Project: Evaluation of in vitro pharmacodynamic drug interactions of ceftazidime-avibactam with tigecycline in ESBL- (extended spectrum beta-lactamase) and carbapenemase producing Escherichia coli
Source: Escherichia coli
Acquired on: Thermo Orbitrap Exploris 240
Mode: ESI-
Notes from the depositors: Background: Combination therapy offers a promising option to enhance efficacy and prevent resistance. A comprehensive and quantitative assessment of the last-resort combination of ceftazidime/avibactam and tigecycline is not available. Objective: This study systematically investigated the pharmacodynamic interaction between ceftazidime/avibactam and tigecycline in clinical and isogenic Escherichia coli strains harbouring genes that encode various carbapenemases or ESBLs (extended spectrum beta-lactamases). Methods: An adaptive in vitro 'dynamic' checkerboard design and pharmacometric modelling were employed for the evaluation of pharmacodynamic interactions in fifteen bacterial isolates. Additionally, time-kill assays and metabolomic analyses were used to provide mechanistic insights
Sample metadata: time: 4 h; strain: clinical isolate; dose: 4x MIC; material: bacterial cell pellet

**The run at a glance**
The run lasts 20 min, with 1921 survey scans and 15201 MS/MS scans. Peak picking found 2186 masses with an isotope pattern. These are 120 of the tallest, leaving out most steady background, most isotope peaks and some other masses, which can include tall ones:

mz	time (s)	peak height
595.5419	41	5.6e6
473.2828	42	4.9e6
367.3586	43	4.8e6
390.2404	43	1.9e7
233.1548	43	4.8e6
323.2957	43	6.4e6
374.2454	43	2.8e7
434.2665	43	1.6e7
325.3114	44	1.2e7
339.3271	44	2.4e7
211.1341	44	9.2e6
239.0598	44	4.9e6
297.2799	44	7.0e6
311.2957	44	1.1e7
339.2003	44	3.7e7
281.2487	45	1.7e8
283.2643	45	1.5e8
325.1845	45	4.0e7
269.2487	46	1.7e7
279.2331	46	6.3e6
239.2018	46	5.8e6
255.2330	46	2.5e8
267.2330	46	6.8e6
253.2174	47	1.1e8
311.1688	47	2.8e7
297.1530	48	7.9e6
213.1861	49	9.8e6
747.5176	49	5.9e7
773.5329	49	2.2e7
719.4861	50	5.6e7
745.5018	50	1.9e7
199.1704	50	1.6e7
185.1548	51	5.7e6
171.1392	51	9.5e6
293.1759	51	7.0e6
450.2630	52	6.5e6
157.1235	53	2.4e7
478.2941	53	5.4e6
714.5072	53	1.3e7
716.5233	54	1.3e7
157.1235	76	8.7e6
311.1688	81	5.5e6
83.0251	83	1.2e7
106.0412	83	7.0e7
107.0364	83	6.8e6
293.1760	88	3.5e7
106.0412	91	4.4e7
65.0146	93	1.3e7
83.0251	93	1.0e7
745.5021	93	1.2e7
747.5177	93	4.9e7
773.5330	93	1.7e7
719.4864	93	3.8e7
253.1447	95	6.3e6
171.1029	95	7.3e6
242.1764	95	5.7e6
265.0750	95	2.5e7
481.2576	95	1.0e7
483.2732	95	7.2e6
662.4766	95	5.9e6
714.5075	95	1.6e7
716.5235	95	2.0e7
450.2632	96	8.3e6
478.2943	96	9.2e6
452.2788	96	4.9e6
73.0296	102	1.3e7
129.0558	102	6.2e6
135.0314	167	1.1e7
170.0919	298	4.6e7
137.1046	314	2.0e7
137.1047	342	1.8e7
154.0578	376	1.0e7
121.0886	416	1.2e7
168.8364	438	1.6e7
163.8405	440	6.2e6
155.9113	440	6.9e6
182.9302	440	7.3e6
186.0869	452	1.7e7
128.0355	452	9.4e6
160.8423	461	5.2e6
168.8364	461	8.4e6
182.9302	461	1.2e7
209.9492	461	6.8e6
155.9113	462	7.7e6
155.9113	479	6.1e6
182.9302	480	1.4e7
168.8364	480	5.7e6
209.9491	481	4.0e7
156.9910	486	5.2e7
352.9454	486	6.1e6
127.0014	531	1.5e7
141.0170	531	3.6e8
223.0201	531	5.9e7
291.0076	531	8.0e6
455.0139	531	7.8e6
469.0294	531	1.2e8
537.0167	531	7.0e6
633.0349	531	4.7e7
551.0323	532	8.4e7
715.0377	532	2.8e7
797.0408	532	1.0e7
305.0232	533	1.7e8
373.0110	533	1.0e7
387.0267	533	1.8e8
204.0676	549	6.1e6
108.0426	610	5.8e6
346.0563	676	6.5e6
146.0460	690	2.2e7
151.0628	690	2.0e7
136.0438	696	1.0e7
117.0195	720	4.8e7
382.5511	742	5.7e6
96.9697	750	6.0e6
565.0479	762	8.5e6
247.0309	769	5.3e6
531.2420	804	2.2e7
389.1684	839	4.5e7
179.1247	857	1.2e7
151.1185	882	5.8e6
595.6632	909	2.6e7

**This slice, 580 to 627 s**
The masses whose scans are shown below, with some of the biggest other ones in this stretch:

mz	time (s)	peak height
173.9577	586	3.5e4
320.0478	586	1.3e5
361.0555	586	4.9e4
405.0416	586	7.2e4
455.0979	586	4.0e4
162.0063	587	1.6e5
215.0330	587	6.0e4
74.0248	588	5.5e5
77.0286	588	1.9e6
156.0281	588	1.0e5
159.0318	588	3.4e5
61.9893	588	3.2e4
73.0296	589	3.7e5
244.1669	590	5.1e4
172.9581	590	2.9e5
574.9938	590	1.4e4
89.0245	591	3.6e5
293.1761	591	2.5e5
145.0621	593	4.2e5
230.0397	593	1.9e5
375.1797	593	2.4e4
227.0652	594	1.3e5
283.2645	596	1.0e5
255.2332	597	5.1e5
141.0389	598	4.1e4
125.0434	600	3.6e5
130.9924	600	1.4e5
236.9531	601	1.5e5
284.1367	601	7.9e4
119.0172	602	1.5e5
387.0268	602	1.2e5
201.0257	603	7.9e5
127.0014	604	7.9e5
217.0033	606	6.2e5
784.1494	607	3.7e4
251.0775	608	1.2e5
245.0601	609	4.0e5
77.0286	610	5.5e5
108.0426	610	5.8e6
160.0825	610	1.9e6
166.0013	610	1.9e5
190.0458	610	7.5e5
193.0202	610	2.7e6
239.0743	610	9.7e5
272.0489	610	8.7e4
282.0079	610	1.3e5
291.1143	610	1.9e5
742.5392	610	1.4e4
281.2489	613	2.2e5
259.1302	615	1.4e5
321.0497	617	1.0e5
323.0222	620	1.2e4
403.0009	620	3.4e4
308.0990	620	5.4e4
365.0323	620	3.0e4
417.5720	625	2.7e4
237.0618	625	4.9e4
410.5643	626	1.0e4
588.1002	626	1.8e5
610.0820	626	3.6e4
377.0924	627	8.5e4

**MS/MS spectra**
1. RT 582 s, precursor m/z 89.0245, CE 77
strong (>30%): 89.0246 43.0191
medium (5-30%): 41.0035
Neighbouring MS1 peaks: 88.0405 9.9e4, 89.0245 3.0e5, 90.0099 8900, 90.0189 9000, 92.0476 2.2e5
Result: Ion formula C3H5O3-; adduct and structure open.
Fragment ions:
  89.0246 = C3H5O3- precursor
  43.0191 = C2H3O- (loss of CH2O2)
  41.0035 = C2HO- (loss of CH4O2)

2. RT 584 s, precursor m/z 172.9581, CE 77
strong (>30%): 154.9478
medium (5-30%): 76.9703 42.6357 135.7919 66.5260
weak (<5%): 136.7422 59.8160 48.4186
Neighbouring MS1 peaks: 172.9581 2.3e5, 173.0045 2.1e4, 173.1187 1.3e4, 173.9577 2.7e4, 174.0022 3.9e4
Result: Ion formula C2H5O5S2-; adduct and structure open. A better scan would help confirm this.
Fragment ions:
  154.9478 = C2H3O4S2- (loss of H2O)
  76.9703 = CHO2S- (loss of CH4O3S)

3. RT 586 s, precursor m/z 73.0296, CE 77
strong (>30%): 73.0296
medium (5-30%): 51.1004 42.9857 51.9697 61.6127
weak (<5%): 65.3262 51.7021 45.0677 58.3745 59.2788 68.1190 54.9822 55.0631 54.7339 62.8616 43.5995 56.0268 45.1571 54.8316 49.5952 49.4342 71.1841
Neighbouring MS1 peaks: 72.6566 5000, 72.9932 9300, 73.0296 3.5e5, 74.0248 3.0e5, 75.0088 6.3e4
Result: Best ion formula, uncertain: C3H5O2-.

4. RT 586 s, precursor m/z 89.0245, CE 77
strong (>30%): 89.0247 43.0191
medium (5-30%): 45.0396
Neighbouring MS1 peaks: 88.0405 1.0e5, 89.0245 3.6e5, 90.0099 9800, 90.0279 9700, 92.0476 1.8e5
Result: Ion formula C3H5O3-; adduct and structure open. A better scan would help confirm this.
Fragment ions:
  89.0247 = C3H5O3- precursor
  43.0191 = C2H3O- (loss of CH2O2)

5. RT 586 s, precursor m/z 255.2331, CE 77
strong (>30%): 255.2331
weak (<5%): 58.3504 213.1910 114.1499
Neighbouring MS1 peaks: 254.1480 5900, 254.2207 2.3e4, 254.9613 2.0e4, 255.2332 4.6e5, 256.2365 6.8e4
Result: Ion formula C16H31O2-; adduct and structure open. A better scan would help confirm this.

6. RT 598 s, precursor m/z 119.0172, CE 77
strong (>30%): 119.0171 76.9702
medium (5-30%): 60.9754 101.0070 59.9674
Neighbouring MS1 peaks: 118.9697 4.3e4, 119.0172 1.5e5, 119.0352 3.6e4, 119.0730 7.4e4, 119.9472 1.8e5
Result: Best ion formula, uncertain: C4H7O2S-. Likely class: Sulfonyls. The spectrum may be mixed.
Fragment ions:
  119.0171 = C4H7O2S- precursor
  101.0070 = C4H5OS- (loss of H2O)
  76.9702 = CHO2S- (loss of C3H6)
  60.9754 = CHOS- (loss of C3H6O)

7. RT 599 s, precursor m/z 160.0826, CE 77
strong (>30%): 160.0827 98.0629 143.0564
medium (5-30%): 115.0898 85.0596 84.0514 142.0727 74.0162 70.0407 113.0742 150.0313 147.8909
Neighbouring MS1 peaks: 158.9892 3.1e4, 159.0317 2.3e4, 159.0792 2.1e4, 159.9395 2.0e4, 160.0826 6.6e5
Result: Losses from the precursor: NH3 to 143.0564, H2O to 142.0727. No confident formula. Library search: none.

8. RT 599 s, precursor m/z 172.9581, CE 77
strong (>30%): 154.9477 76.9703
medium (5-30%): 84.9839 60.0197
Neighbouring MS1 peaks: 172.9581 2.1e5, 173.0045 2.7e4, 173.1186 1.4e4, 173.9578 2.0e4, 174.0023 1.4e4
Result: Likely inorganic or metal-containing ion.

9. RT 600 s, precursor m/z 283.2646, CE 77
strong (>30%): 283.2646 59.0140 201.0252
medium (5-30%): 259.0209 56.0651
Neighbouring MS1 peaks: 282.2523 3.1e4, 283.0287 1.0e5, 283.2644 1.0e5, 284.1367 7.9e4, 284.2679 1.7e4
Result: Likely formula C18H36O2 ([M-H]-, ion C18H35O2-). The spectrum may be mixed.

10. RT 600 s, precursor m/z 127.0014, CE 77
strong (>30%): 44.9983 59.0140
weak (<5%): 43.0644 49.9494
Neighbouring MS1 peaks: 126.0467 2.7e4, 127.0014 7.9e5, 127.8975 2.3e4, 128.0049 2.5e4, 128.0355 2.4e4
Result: Reads as salt cluster ion (C3H4O4Na-). A better scan would help confirm this.

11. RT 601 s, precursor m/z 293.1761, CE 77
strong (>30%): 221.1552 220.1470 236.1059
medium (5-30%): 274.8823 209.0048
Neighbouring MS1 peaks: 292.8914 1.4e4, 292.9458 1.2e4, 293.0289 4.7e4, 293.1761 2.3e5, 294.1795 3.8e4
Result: Ranked ion formulas (unconfirmed): C17H25O4- 0.90. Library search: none.

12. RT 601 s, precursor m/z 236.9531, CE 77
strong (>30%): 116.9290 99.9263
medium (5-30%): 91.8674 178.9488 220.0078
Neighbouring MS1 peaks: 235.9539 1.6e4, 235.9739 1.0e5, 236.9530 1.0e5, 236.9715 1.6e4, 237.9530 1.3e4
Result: Likely inorganic or metal-containing ion. A better scan would help confirm this.

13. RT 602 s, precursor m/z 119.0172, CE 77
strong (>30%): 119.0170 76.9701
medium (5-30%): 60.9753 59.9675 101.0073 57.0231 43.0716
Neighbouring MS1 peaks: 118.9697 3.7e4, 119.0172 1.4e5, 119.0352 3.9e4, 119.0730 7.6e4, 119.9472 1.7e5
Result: Best ion formula, uncertain: C4H7O2S-. The spectrum may be mixed.
Fragment ions:
  119.0170 = C4H7O2S- precursor
  101.0073 = C4H5OS- (loss of H2O)
  76.9701 = CHO2S- (loss of C3H6)
  60.9753 = CHOS- (loss of C3H6O)

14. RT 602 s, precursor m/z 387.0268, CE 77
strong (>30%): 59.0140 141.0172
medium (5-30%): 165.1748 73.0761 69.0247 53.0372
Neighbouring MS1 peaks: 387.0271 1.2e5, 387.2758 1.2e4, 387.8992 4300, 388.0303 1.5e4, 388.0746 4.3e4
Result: Reads as salt cluster ion (C10H15O10Na4-).

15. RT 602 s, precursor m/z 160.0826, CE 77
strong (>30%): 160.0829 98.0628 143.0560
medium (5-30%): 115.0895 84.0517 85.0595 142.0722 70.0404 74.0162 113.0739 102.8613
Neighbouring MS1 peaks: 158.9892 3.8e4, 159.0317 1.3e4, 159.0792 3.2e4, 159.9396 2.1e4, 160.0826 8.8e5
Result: Losses from the precursor: NH3 to 143.0560, H2O to 142.0722. No confident formula. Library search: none.

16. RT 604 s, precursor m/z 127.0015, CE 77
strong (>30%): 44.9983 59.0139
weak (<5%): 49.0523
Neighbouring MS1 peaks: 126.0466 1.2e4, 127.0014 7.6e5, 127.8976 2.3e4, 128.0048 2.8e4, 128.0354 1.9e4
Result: Reads as salt cluster ion (C3H4O4Na-). A better scan would help confirm this.

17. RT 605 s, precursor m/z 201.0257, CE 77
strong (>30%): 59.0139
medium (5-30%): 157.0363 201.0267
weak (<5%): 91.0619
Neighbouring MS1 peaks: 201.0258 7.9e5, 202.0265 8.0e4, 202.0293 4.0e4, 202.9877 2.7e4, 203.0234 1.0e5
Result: Ranked ion formulas (unconfirmed): C5H13O4S2- 0.12. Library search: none.

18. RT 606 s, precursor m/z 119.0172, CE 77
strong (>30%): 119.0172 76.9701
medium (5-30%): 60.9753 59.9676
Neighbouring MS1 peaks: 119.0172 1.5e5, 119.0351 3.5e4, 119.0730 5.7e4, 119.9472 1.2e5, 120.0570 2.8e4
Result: Best ion formula, uncertain: C4H7O2S-. Likely class: Sulfonyls.
Fragment ions:
  119.0172 = C4H7O2S- precursor
  76.9701 = CHO2S- (loss of C3H6)
  60.9753 = CHOS- (loss of C3H6O)

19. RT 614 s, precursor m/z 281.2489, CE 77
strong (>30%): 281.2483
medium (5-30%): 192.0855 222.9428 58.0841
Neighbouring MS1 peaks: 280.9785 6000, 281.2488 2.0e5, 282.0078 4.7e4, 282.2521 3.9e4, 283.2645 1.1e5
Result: Ion formula C18H33O2-; adduct and structure open.

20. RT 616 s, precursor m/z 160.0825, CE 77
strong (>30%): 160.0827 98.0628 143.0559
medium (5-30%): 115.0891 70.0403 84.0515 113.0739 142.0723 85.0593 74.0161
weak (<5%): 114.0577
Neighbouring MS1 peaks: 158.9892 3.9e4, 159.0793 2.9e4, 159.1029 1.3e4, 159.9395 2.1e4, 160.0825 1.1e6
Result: Losses from the precursor: NH3 to 143.0559, H2O to 142.0723. No confident formula. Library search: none.

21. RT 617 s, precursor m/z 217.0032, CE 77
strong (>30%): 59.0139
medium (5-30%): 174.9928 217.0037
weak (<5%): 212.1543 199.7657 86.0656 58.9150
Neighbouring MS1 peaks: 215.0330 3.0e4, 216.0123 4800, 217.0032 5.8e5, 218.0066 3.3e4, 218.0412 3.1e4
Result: Losses from the precursor: C2H2O to 174.9928. Ranked ion formulas (unconfirmed): C4H11O6P2- 0.22. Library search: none.

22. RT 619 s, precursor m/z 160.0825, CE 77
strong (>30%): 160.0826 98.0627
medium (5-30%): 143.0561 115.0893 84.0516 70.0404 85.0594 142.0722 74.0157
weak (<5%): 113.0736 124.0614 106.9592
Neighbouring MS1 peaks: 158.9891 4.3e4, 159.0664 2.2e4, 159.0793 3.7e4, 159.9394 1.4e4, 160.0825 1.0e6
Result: Losses from the precursor: NH3 to 143.0561, H2O to 142.0722. No confident formula. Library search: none.

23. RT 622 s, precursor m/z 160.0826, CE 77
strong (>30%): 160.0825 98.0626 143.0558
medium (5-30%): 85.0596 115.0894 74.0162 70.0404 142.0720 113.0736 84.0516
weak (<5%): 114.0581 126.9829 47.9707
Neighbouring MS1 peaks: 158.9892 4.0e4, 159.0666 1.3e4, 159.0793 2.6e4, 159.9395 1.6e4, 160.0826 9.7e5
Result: Losses from the precursor: NH3 to 143.0558, H2O to 142.0720. No confident formula. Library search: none.

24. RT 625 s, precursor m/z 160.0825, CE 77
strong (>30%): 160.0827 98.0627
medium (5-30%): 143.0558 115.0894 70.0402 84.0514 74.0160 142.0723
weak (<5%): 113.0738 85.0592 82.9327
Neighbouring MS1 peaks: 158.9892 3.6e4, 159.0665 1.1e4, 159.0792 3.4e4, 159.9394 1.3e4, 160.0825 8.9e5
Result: Losses from the precursor: NH3 to 143.0558, H2O to 142.0723. No confident formula. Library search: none.

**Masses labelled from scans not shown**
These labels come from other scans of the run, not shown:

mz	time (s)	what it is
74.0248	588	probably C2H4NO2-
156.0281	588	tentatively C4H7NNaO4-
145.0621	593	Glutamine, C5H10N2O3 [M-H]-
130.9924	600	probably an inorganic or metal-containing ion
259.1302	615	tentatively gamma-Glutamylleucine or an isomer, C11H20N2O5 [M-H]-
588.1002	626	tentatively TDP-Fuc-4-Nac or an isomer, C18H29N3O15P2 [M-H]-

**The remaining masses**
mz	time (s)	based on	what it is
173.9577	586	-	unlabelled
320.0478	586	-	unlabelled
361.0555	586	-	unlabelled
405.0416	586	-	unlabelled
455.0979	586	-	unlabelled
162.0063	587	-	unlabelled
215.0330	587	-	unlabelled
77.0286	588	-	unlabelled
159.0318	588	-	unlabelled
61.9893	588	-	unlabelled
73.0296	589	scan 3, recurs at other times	tentatively C3H5O2- (perhaps background, or a peak's tail)
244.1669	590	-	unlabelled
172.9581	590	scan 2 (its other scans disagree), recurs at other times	probably C2H5O5S2- (perhaps background, or a peak's tail)
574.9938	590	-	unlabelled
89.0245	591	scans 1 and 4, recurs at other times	C3H5O3- (perhaps background, or a peak's tail)
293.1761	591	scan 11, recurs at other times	unlabelled (perhaps background, or a peak's tail)
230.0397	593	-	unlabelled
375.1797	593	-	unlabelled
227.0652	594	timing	probably [M-H+CH3COONa]- of the molecule that gives 145.0621 (Glutamine)
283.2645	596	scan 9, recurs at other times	probably C18H36O2 [M-H]- (the spectrum may be mixed) (perhaps background, or a peak's tail)
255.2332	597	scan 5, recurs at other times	probably C16H31O2- (perhaps background, or a peak's tail)
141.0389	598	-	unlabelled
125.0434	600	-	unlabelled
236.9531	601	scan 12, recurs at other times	probably an inorganic or metal-containing ion (perhaps background, or a peak's tail)
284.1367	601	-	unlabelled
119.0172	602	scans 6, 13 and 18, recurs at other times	tentatively C4H7O2S- (the spectrum may be mixed) (perhaps background, or a peak's tail)
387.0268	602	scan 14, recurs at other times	probably a salt cluster ion (perhaps background, or a peak's tail)
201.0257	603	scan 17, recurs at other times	unlabelled (perhaps background, or a peak's tail)
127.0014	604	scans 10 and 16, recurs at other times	probably a salt cluster ion (perhaps background, or a peak's tail)
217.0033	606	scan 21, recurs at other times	unlabelled (perhaps background, or a peak's tail)
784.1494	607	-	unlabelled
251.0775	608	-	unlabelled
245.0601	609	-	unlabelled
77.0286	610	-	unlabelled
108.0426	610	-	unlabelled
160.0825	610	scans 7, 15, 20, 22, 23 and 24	unlabelled
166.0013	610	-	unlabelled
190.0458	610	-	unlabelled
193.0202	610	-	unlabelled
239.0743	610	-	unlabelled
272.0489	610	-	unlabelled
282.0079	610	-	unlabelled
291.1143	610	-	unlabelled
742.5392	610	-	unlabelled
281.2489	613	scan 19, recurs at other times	probably C18H33O2- (perhaps background, or a peak's tail)
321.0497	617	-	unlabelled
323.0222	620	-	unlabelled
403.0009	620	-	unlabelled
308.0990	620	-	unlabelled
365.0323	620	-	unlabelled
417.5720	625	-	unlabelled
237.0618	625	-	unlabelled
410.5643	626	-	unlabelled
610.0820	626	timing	probably [M+Na-2H]- of the molecule that gives 588.1002 (tentatively TDP-Fuc-4-Nac or an isomer)
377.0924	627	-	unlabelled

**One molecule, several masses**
- At 593 s, 2 masses probably come from one molecule, Glutamine (C5H10N2O3): 145.0621 [M-H]- and 227.0652 [M-H+CH3COONa]-.
- At 626 s, 2 masses probably come from one molecule, tentatively TDP-Fuc-4-Nac or an isomer (C18H29N3O15P2): 588.1002 [M-H]- and 610.0820 [M+Na-2H]-.